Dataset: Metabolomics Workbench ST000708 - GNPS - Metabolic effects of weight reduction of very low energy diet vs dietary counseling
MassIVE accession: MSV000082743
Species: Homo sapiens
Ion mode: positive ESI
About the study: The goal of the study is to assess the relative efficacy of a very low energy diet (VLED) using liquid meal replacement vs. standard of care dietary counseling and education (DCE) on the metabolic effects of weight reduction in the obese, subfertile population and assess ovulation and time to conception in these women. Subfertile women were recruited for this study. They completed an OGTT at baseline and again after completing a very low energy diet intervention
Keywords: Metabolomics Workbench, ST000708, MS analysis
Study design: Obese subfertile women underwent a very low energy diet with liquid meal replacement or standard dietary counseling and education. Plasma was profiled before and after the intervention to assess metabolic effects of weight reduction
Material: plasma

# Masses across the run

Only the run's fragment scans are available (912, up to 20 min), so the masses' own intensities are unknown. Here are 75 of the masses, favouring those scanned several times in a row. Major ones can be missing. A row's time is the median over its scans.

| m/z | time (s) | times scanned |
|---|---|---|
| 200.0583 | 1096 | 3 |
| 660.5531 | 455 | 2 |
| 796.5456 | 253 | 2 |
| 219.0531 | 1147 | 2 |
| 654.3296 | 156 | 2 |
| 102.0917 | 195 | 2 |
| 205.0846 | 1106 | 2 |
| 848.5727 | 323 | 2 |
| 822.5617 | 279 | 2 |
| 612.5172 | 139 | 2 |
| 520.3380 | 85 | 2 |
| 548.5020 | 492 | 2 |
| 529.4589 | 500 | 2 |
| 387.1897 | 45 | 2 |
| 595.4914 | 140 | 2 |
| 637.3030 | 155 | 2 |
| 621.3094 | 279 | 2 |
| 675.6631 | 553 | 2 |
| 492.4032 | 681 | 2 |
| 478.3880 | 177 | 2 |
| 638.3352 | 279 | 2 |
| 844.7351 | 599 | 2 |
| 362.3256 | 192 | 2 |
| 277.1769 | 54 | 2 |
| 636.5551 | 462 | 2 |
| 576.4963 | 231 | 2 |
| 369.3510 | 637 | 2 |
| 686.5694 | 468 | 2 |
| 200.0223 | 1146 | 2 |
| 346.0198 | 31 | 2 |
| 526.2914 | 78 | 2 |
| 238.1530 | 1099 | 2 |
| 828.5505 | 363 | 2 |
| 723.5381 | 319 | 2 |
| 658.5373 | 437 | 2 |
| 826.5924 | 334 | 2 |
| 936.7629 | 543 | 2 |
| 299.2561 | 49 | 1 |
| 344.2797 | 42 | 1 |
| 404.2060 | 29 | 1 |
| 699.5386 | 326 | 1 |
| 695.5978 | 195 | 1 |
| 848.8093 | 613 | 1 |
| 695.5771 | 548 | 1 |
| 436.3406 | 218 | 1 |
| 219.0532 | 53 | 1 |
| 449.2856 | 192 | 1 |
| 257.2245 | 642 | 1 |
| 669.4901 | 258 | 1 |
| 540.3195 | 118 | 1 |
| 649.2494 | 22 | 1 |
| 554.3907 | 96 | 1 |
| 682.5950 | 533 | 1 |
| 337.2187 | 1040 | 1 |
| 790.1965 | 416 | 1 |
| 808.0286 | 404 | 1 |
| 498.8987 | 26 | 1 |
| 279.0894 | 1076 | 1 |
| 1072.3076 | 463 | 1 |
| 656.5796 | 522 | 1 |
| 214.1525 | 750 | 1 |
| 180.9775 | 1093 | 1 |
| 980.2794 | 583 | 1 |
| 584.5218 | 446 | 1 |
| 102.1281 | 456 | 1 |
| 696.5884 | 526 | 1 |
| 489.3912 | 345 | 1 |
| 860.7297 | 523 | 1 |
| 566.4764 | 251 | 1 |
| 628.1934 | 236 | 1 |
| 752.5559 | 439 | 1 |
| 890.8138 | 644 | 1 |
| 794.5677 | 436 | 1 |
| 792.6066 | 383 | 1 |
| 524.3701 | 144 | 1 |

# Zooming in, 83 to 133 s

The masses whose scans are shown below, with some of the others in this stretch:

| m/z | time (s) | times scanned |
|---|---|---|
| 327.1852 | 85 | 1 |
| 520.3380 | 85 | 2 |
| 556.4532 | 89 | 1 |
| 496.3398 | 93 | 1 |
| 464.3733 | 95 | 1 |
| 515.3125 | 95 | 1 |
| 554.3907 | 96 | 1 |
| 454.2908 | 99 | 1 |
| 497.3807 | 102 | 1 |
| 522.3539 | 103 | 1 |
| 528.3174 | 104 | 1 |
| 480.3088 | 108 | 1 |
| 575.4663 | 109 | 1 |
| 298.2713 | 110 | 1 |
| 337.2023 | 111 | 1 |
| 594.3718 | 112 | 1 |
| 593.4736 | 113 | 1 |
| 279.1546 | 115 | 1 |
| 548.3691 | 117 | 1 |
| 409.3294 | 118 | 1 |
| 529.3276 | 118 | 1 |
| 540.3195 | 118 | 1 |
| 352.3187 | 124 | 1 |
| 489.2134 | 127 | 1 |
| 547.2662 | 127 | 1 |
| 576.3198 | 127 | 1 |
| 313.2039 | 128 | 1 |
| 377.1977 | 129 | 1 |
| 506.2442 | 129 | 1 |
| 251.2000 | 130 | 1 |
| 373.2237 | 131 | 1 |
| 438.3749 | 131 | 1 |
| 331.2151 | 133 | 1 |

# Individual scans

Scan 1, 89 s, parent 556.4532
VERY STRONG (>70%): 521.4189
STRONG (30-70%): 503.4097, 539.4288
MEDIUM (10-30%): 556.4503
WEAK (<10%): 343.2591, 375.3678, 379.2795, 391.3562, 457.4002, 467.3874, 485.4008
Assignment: Mass differences fit NH3 to 539.4288, H2O + NH3 to 521.4189. Tentative composition C32H62NO6+.
Possible structures for C32H58O6 [M+NH4]+ (probability): 13,20-dioxodotriacontanedioic acid, O=C(O)CCCCCCCCCCCC(=O)CCCCCCC(=O)CCCCCCCCCCCC(=O)O 0.34; not listed 0.66

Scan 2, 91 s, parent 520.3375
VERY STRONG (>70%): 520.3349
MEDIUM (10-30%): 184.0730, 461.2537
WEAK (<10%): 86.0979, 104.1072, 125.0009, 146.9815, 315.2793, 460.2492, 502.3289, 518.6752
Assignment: Mass differences fit H2O to 502.3289. Tentatively the lipid LPC 18:2 (C26H50NO7P, [M+H]+).

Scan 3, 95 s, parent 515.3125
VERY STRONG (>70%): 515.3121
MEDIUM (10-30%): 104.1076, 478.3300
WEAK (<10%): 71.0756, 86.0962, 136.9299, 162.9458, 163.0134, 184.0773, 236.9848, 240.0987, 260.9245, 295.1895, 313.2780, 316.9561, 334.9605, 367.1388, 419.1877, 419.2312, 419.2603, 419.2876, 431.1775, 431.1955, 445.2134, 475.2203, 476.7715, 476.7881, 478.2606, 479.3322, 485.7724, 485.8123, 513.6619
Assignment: Small ions: 104.1076 C5H14NO+, 86.0962 C5H12N+.

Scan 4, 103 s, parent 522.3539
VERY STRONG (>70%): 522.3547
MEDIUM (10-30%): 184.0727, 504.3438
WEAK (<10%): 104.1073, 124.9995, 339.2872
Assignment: Lipid: LPC 18:1 (C26H52NO7P, [M+H]+).

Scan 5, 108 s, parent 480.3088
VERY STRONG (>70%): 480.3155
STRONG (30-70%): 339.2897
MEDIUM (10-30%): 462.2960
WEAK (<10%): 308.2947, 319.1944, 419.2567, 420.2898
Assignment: Level 3: LPE 18:1 | C23H46NO7P | [M+H]+.

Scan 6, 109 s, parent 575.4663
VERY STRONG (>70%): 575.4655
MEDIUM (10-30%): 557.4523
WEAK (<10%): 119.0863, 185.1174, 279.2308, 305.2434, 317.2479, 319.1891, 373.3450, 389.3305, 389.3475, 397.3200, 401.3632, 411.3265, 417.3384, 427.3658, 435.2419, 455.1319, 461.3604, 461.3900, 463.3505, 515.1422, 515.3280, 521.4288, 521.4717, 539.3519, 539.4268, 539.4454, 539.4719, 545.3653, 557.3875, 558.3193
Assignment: Mass differences fit 2 H2O to 539.4454. Tentative composition C36H63O5+.

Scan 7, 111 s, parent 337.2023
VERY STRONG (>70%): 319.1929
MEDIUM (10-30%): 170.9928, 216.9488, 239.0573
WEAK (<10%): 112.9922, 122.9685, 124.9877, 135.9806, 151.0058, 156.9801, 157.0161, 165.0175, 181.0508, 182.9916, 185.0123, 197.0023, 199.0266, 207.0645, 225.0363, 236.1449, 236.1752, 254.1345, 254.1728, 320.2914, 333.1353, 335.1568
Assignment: Mass differences fit H2O to 319.1929. Tentative formulas, best first: C20H25N4O+ 0.13.

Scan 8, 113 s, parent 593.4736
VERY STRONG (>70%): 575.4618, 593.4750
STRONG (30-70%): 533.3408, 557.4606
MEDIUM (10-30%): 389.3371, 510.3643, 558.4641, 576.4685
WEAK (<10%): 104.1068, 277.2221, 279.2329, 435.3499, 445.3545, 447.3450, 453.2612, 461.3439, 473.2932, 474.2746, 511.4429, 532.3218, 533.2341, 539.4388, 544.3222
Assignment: Mass differences fit H2O to 575.4618. Ion formula C36H65O6+; adduct and structure open. A better scan would help confirm this.

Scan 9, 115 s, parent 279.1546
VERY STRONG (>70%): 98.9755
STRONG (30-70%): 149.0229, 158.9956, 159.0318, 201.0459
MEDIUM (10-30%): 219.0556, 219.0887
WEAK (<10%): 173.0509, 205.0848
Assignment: Probably not a sample metabolite as such: calcium adduct ion, CaC10H27N2O4+.

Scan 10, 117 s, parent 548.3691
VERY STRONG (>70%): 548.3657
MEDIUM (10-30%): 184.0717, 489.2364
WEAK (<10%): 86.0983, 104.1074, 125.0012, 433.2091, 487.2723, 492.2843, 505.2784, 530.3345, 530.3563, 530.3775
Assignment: Level 3: LPC 20:2 | C28H54NO7P | [M+H]+. Double-bond position and branching are not determined.

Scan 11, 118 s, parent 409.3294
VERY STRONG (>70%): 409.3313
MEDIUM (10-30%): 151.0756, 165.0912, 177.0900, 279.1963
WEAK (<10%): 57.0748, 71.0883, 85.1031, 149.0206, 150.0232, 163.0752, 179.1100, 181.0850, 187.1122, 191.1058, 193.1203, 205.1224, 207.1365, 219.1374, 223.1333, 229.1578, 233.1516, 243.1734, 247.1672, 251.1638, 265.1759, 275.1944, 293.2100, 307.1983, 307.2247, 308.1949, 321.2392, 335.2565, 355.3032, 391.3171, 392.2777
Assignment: C25H45O4+ fits the precursor's mass; [M+H]+ of C25H44O4. Structure not assigned.

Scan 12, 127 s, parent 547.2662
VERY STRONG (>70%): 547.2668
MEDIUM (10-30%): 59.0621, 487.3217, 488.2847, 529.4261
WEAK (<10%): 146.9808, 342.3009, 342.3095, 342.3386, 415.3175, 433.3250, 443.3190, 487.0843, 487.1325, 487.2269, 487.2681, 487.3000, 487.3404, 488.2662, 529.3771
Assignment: Tentative composition C25H45N2O7P2+. Another ion of the same compound would help confirm this.

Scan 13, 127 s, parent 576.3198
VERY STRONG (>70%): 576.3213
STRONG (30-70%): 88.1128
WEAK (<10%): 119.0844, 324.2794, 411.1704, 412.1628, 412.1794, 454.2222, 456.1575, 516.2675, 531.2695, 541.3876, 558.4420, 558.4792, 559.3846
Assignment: Small ions: 119.0844 C9H11+, 88.1128 C5H14N+.

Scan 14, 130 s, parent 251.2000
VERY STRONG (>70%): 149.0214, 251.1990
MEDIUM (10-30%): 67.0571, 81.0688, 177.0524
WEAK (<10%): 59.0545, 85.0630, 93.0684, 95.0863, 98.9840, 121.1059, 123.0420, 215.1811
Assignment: Tentative composition C16H27O2+. The call may need more than this one scan. Some main peaks are unassigned, so the spectrum may be mixed.

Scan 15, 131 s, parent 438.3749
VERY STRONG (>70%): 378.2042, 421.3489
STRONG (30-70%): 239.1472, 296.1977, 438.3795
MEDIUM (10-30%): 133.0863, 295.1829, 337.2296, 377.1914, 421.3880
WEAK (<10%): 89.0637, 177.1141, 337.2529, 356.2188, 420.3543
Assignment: Mass differences fit NH3 to 421.3489. Ion C23H52NO6+, likely [M+NH4]+ of C23H48O6; structure open.

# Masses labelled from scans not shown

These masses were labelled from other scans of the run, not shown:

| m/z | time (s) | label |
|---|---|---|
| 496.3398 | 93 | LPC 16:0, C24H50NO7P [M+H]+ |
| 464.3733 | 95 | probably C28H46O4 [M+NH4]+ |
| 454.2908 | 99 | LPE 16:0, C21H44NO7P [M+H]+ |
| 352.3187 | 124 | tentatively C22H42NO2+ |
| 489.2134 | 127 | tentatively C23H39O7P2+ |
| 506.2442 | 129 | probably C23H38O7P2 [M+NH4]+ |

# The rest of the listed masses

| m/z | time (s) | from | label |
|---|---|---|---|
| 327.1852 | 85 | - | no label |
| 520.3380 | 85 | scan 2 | tentatively LPC 18:2, C26H50NO7P [M+H]+ |
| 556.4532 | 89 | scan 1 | tentatively C32H62NO6+ |
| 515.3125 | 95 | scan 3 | no label |
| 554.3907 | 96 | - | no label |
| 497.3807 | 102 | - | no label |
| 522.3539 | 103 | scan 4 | LPC 18:1, C26H52NO7P [M+H]+ |
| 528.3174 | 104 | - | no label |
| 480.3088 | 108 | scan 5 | LPE 18:1, C23H46NO7P [M+H]+ |
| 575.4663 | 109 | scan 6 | tentatively C36H63O5+ |
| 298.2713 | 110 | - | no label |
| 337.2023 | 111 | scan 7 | no label |
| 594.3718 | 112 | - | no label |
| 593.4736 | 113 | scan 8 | probably C36H65O6+ |
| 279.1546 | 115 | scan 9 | probably a calcium adduct ion |
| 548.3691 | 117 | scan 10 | LPC 20:2, C28H54NO7P [M+H]+ |
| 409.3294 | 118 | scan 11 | probably C25H44O4 [M+H]+ |
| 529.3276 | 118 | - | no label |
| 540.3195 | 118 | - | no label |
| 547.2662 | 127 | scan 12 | tentatively C25H45N2O7P2+ |
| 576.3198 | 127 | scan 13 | no label |
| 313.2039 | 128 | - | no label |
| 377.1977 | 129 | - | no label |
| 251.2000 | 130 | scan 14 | tentatively C16H27O2+ (the spectrum may be mixed) |
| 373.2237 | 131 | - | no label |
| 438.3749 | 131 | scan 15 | probably C23H48O6 [M+NH4]+ |
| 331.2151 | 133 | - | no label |